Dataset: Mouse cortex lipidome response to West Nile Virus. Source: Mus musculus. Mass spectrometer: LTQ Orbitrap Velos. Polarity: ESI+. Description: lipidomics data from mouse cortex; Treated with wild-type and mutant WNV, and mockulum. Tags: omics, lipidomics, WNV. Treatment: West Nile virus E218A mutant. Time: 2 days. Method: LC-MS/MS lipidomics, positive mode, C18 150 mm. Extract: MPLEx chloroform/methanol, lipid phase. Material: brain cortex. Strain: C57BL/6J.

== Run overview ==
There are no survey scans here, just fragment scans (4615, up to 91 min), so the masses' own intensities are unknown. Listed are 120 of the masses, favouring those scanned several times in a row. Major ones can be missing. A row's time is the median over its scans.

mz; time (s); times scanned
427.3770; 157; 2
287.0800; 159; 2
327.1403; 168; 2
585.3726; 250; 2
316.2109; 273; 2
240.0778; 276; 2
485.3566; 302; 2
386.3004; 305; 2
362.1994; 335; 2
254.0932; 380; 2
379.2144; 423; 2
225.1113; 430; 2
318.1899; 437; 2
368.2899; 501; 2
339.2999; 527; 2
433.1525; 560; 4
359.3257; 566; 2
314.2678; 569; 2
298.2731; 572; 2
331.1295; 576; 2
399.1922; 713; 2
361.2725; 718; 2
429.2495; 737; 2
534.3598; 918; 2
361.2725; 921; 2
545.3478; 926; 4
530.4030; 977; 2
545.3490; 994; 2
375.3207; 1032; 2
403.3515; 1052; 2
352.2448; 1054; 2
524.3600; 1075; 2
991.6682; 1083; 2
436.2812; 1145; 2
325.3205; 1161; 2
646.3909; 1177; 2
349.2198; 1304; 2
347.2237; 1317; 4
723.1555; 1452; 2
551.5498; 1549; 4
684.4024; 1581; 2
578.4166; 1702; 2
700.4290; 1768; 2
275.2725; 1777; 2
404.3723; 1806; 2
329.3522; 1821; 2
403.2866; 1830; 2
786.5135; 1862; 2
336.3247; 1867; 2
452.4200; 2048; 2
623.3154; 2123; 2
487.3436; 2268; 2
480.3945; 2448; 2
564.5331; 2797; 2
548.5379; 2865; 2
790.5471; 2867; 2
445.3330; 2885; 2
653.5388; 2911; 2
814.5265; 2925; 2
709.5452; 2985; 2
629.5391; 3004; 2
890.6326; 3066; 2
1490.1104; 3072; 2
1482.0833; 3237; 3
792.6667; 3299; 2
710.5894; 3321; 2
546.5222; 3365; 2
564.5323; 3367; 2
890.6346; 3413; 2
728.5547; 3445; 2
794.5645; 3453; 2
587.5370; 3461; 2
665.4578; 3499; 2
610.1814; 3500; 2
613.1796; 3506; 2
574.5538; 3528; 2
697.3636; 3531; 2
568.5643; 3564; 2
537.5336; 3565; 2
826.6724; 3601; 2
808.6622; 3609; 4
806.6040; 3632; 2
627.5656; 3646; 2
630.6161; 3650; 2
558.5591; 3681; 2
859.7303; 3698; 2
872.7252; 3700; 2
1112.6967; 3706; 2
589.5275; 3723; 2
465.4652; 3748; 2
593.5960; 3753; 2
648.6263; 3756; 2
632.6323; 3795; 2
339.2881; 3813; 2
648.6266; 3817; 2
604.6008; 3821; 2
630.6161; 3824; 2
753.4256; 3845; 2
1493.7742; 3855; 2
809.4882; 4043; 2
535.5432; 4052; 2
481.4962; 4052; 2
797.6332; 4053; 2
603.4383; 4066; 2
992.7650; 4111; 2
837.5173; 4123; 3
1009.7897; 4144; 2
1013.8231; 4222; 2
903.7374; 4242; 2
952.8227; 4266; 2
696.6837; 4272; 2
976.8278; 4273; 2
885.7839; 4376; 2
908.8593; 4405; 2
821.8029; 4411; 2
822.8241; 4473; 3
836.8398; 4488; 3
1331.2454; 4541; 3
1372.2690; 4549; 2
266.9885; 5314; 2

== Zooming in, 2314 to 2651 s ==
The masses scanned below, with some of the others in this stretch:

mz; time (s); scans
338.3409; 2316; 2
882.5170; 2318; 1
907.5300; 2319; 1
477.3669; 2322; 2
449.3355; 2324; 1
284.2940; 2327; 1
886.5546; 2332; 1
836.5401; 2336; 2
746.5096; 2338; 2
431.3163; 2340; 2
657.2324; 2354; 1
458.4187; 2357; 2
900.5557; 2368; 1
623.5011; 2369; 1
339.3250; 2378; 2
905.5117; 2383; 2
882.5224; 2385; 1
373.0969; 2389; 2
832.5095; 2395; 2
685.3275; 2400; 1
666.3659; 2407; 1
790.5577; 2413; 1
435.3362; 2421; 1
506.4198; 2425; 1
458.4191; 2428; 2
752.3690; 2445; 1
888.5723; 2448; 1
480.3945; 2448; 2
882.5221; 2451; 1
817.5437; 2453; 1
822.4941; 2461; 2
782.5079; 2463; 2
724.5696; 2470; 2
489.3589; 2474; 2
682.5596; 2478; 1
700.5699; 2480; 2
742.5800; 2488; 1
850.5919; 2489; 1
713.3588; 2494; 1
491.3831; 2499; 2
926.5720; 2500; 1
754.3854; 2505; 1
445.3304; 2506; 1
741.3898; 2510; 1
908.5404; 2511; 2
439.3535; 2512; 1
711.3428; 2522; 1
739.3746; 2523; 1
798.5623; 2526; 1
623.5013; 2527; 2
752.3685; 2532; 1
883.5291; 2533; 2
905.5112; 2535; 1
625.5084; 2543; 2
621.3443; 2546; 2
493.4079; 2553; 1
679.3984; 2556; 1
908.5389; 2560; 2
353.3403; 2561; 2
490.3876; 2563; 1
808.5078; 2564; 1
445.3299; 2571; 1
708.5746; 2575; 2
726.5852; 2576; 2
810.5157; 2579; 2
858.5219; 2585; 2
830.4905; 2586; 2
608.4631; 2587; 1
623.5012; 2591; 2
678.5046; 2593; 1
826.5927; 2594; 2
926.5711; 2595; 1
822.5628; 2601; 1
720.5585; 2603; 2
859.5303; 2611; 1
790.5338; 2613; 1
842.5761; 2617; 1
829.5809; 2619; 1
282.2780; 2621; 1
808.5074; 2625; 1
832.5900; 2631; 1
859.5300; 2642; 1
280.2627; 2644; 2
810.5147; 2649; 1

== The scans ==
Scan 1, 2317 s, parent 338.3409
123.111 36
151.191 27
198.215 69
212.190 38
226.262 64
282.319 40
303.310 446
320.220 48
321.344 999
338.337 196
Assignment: The ion is C22H44NO+. This scan alone may not settle the call. Some main peaks are unassigned, so the spectrum may be mixed.

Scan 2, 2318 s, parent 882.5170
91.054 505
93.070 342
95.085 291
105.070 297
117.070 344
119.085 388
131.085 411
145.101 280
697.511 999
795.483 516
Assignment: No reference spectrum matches. No formula scored well. Fragments with one fitting formula: 145.101 C11H13+, 131.085 C10H11+, 119.085 C9H11+, 117.070 C9H9+, 105.070 C8H9+, 95.085 C7H11+, 93.070 C7H9+, 91.054 C7H7+. Commonly read as 91.054 (benzyl or tropylium), though other structures fit.

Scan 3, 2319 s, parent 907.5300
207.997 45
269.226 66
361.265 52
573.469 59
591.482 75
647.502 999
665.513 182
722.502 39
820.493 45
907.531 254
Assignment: C49H80O13P+; most likely C49H79O13P as [M+H]+. No structure assigned. Estimated probability 0.71.
Annotated peaks:
- 269.226 = C20H29+
- 573.469 = C33H65O7+
- 591.482 = C33H67O8+
- 907.531 = C49H80O13P+ (precursor)

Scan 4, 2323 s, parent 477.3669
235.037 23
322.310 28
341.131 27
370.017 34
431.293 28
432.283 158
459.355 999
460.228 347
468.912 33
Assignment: Ion formula probably C28H49N2O4+. Estimated probability 0.74.
Annotated peaks:
- 459.355 = C28H47N2O3+ (loss of H2O)

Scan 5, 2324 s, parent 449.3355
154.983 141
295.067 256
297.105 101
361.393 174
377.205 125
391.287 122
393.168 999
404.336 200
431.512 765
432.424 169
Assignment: Ion formula probably C26H45N2O4+. This scan alone may not settle the call. Some main peaks are unassigned, so the spectrum may be mixed.

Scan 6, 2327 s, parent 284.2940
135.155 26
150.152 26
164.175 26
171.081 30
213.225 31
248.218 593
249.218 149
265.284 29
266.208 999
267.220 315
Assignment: Ion formula probably C18H38NO+. Some main peaks are unassigned, so the spectrum may be mixed.

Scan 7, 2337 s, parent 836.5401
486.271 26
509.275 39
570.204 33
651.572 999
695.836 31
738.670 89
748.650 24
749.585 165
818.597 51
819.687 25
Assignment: The ion is C46H79NO10P+. Estimated probability 0.97. Likely class: Glycerophospholipids. This scan alone may not settle the call.
Annotated peaks:
- 651.572 = C44H75O3+

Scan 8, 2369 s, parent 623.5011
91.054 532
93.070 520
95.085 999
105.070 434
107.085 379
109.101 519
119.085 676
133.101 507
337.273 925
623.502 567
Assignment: C41H67O4+; most likely C41H68O5 as [M+H-H2O]+. No structure assigned. Estimated probability 0.93. Likely class: Glycerolipids.
Annotated peaks:
- 91.054 = C7H7+
- 93.070 = C7H9+
- 95.085 = C7H11+
- 105.070 = C8H9+
- 107.085 = C8H11+
- 109.101 = C8H13+
- 119.085 = C9H11+
- 133.101 = C10H13+
- 337.273 = C21H37O3+
- 623.502 = C41H67O4+ (precursor)

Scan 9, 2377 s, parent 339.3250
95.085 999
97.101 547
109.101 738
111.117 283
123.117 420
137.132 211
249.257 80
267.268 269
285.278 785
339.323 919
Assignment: The ion is C22H43O2+. Estimated probability 0.98.
Annotated peaks:
- 95.085 = C7H11+
- 97.101 = C7H13+
- 109.101 = C8H13+
- 111.117 = C8H15+
- 123.117 = C9H15+
- 137.132 = C10H17+
- 249.257 = C18H33+ (loss of C4H10O2)
- 267.268 = C18H35O+ (loss of C4H8O)
- 285.278 = C18H37O2+ (loss of C4H6)
- 339.323 = C22H43O2+ (precursor)

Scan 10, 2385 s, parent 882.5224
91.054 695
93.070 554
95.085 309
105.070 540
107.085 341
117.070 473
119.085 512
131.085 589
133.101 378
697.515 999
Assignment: Lipid: PS 44:11 (C50H76NO10P, [M+H]+).
Annotated peaks:
- 91.054 = C7H7+
- 93.070 = C7H9+
- 95.085 = C7H11+
- 105.070 = C8H9+
- 107.085 = C8H11+
- 117.070 = C9H9+
- 119.085 = C9H11+
- 131.085 = C10H11+
- 133.101 = C10H13+

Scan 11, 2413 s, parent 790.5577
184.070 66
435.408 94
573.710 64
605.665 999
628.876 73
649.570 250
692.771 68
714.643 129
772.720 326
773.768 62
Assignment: Ion formula probably C42H81NO10P+. Some main peaks are unassigned, so the spectrum may be mixed.

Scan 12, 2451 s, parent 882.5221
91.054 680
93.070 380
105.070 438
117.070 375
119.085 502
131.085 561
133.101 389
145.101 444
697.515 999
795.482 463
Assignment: Level 3: PS 44:11 | C50H76NO10P | [M+H]+.
Annotated peaks:
- 91.054 = C7H7+
- 93.070 = C7H9+
- 105.070 = C8H9+
- 117.070 = C9H9+
- 119.085 = C9H11+
- 131.085 = C10H11+
- 133.101 = C10H13+
- 145.101 = C11H13+

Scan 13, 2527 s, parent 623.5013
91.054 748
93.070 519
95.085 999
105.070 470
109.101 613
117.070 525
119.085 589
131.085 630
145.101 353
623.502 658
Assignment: C41H67O4+; most likely C41H68O5 as [M+H-H2O]+. No structure assigned. Estimated probability 0.96. Likely class: Glycerolipids.
Annotated peaks:
- 91.054 = C7H7+
- 93.070 = C7H9+
- 95.085 = C7H11+
- 105.070 = C8H9+
- 109.101 = C8H13+
- 117.070 = C9H9+
- 119.085 = C9H11+
- 131.085 = C10H11+
- 145.101 = C11H13+
- 623.502 = C41H67O4+ (precursor)

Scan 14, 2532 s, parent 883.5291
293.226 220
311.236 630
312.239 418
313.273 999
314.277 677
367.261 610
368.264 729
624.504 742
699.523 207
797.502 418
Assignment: Lipid PI 38:6 (C47H79O13P, [M+H]+); chains and positions are not fixed. Estimated probability 0.90.
Annotated peaks:
- 293.226 = C22H29+
- 311.236 = C22H31O+
- 313.273 = C19H37O3+
- 367.261 = C18H40O5P+

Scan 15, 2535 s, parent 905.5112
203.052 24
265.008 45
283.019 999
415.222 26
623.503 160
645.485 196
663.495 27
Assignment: Elutes with scan 14, and the two masses fit one molecule, C47H79O13P, as [M+H]+ there and [M+Na]+ here. Lipid PI 38:6 (C47H79O13P, [M+Na]+); chains and positions are not fixed. Estimated probability 0.98.
Annotated peaks:
- 265.008 = C6H11NaO8P+
- 283.019 = C6H13NaO9P+

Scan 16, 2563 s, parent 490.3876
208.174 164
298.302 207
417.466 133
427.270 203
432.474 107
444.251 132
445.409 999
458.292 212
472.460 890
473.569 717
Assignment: Ion formula probably C30H52NO4+. This scan alone may not settle the call.

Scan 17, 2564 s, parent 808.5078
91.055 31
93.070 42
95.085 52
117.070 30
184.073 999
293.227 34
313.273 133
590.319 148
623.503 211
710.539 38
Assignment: C44H75NO10P+; most likely C44H74NO10P as [M+H]+. No structure assigned. Estimated probability 0.95. Likely class: Glycerophospholipids.
Annotated peaks:
- 93.070 = C7H9+
- 95.085 = C7H11+
- 184.073 = C5H15NO4P+
- 313.273 = C19H37O3+
- 590.319 = C29H51O10P+•

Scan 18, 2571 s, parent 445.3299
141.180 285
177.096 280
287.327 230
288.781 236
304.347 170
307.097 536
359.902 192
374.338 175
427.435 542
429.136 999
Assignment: Ion formula probably C28H45O4+. This scan alone may not settle the call. Some main peaks are unassigned, so the spectrum may be mixed.

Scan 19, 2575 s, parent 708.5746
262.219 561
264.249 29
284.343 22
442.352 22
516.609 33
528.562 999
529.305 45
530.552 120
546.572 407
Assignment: Ion formula probably C42H78NO7+. This scan alone may not settle the call. Estimated probability 0.73.

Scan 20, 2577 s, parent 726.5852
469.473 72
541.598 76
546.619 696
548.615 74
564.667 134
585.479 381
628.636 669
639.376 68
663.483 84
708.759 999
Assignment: Ion formula probably C42H80NO8+. Some main peaks are unassigned, so the spectrum may be mixed.

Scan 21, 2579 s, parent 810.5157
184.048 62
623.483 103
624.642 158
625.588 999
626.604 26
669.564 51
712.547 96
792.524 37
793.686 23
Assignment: Ion formula probably C44H75NO10P+. The selected precursor is its M+2 isotope peak.

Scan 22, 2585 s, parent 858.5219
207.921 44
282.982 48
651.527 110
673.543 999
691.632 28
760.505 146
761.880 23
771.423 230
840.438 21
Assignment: C46H78NNaO10P+; most likely C46H78NO10P as [M+Na]+. No structure assigned. Estimated probability 0.91. Likely class: Glycerophospholipids. This scan alone may not settle the call.
Annotated peaks:
- 282.982 = C5H9NaO10P+
- 771.423 = C41H65NaO10P+ (loss of C5H13N)

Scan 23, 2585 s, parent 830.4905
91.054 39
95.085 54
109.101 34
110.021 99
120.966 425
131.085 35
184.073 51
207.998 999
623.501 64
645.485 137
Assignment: C44H74NNaO10P+; most likely C44H74NO10P as [M+Na]+. No structure assigned. Estimated probability 0.80. Likely class: Glycerophospholipids.
Annotated peaks:
- 95.085 = C7H11+
- 110.021 = C3H5NNaO2+
- 207.998 = C3H8NNaO6P+

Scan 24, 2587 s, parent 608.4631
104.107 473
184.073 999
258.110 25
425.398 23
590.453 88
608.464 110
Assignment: [M+H]+ of LPC 24:0, C32H66NO7P (rule-based lipid annotation).
Annotated peaks:
- 104.107 = C5H14NO+
- 184.073 = C5H15NO4P+
- 590.453 = C32H65NO6P+ (loss of H2O)
- 608.464 = C32H67NO7P+ (precursor)

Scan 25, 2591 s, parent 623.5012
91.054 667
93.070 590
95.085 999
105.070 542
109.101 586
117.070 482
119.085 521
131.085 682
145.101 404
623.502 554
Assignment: C41H67O4+; most likely C41H68O5 as [M+H-H2O]+. No structure assigned. Estimated probability 0.96. Likely class: Glycerolipids.
Annotated peaks:
- 91.054 = C7H7+
- 93.070 = C7H9+
- 95.085 = C7H11+
- 105.070 = C8H9+
- 109.101 = C8H13+
- 117.070 = C9H9+
- 119.085 = C9H11+
- 131.085 = C10H11+
- 145.101 = C11H13+
- 623.502 = C41H67O4+ (precursor)

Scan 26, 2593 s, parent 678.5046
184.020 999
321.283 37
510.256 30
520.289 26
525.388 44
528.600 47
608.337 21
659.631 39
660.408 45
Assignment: The ion is C36H73NO8P+. This scan alone may not settle the call.

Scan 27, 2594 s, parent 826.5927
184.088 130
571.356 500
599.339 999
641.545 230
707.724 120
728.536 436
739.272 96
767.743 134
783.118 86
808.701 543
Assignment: Ion formula probably C46H85NO9P+. This scan alone may not settle the call.

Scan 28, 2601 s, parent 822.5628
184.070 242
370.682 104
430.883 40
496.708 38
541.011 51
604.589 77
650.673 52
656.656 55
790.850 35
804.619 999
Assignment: Ion formula probably C46H81NO9P+. This scan alone may not settle the call. Some main peaks are unassigned, so the spectrum may be mixed.

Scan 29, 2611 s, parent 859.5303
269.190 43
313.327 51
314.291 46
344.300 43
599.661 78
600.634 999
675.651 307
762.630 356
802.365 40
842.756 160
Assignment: Ion formula probably C50H76NaO10+. Some main peaks are unassigned, so the spectrum may be mixed.

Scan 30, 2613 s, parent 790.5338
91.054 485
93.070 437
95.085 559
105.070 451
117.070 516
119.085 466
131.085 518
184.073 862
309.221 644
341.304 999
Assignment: Ion formula probably C45H77NO8P+. Estimated probability 0.86.
Annotated peaks:
- 91.054 = C7H7+
- 93.070 = C7H9+
- 95.085 = C7H11+
- 105.070 = C8H9+
- 117.070 = C9H9+
- 119.085 = C9H11+
- 131.085 = C10H11+
- 184.073 = C5H15NO4P+
- 309.221 = C22H29O+
- 341.304 = C21H41O3+

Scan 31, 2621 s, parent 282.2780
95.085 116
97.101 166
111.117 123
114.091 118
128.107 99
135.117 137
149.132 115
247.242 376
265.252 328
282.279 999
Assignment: A weak lead: FA 18:1 amide, C18H35NO, [M+H]+. Estimated probability 0.53.
Annotated peaks:
- 95.085 = C7H11+
- 97.101 = C7H13+
- 111.117 = C8H15+
- 114.091 = C6H12NO+
- 128.107 = C7H14NO+
- 135.117 = C10H15+
- 149.132 = C11H17+
- 247.242 = C18H31+ (loss of H2O + NH3)
- 265.252 = C18H33O+ (loss of NH3)
- 282.279 = C18H36NO+ (precursor)

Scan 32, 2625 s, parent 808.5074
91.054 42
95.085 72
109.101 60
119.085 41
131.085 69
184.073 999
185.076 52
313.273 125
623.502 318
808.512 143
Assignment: Lipid: PS 38:6 (C44H74NO10P, [M+H]+).
Annotated peaks:
- 91.054 = C7H7+
- 95.085 = C7H11+
- 109.101 = C8H13+
- 119.085 = C9H11+
- 131.085 = C10H11+
- 313.273 = C19H37O3+
- 808.512 = C44H75NO10P+ (precursor)

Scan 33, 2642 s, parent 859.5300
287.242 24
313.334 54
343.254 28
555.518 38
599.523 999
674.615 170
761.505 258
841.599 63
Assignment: C45H80O13P+; most likely C45H79O13P as [M+H]+. No structure assigned. This scan alone may not settle the call. Estimated probability 0.71.
Annotated peaks:
- 599.523 = C36H71O6+

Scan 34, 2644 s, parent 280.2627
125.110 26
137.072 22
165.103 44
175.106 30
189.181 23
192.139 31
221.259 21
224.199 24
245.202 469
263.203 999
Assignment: The ion is C18H34NO+. This scan alone may not settle the call. Some main peaks are unassigned, so the spectrum may be mixed.

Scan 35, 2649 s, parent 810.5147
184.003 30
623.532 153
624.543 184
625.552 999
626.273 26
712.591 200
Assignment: Ion formula probably C44H75NO10P+. The selected precursor is its M+2 isotope peak. Estimated probability 0.58.

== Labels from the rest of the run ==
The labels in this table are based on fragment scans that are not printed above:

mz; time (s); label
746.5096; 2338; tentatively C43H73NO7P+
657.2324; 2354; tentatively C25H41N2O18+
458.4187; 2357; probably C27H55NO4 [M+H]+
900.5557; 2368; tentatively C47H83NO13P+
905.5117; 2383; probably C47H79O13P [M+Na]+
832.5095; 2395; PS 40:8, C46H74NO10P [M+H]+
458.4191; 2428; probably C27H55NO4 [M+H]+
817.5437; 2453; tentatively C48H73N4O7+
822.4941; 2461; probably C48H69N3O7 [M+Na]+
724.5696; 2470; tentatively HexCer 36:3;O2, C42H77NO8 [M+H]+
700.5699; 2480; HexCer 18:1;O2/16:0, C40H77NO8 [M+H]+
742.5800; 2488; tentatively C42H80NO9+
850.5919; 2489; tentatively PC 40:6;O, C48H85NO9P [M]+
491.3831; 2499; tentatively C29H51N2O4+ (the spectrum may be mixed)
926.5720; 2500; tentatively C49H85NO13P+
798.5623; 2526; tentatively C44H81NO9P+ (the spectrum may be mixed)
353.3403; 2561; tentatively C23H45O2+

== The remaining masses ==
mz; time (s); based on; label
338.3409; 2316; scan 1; probably C22H44NO+ (the spectrum may be mixed)
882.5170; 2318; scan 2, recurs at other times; unknown (perhaps background, or a peak's tail)
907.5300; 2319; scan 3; probably C49H79O13P [M+H]+
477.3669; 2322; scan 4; tentatively C28H49N2O4+
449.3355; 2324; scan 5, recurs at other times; tentatively C26H45N2O4+ (the spectrum may be mixed) (perhaps background, or a peak's tail)
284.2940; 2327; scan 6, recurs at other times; tentatively C18H38NO+ (the spectrum may be mixed) (perhaps background, or a peak's tail)
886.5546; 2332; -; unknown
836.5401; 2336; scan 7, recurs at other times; probably C46H79NO10P+ (perhaps background, or a peak's tail)
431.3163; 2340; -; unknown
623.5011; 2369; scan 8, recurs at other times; probably C41H68O5 [M+H-H2O]+ (perhaps background, or a peak's tail)
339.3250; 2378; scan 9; C22H43O2+
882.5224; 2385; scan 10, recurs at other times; PS 44:11, C50H76NO10P [M+H]+ (perhaps background, or a peak's tail)
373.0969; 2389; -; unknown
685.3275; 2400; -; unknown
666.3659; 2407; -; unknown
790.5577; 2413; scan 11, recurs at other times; tentatively C42H81NO10P+ (the spectrum may be mixed) (perhaps background, or a peak's tail)
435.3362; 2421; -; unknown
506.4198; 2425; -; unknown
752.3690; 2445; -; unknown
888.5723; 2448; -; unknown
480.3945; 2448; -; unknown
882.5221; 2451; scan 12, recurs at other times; PS 44:11, C50H76NO10P [M+H]+ (perhaps background, or a peak's tail)
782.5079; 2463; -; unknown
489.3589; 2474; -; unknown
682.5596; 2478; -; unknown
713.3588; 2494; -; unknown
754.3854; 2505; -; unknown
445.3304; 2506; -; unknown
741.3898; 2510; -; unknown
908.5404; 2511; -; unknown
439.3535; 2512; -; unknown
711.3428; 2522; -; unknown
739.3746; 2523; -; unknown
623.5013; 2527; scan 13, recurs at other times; probably C41H68O5 [M+H-H2O]+ (perhaps background, or a peak's tail)
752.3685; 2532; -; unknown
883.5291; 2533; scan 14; PI 38:6, C47H79O13P [M+H]+
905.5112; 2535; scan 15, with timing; probably [M+Na]+ of the molecule that gives 883.5291 (PI 38:6)
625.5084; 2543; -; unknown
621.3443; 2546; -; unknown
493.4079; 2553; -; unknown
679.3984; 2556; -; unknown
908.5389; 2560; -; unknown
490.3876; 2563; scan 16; tentatively C30H52NO4+
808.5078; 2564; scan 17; probably C44H74NO10P [M+H]+
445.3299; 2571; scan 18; tentatively C28H45O4+ (the spectrum may be mixed)
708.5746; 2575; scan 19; tentatively C42H78NO7+
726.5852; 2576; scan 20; tentatively C42H80NO8+ (the spectrum may be mixed)
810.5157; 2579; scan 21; perhaps an isotope peak of C44H75NO10P+
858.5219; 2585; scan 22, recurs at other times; probably C46H78NO10P [M+Na]+ (perhaps background, or a peak's tail)
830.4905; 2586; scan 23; probably C44H74NO10P [M+Na]+
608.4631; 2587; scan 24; LPC 24:0, C32H66NO7P [M+H]+
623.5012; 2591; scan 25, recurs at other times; probably C41H68O5 [M+H-H2O]+ (perhaps background, or a peak's tail)
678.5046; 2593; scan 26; probably C36H73NO8P+
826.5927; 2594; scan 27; tentatively C46H85NO9P+
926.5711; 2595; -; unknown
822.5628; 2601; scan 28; tentatively C46H81NO9P+ (the spectrum may be mixed)
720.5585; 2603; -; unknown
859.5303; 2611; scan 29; tentatively C50H76NaO10+ (the spectrum may be mixed)
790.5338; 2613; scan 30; tentatively C45H77NO8P+
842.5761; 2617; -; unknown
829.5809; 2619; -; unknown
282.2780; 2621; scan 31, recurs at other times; tentatively FA 18:1 amide, C18H35NO [M+H]+, usually a lab contaminant (perhaps background, or a peak's tail)
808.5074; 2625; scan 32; PS 38:6, C44H74NO10P [M+H]+
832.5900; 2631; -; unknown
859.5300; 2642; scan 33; probably C45H79O13P [M+H]+
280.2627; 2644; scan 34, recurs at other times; probably C18H34NO+ (the spectrum may be mixed) (perhaps background, or a peak's tail)
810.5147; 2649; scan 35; perhaps an isotope peak of C44H75NO10P+

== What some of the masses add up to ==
- At 2533 s, 2 masses probably come from one molecule, PI 38:6 (C47H79O13P): 883.5291 [M+H]+ and 905.5112 [M+Na]+.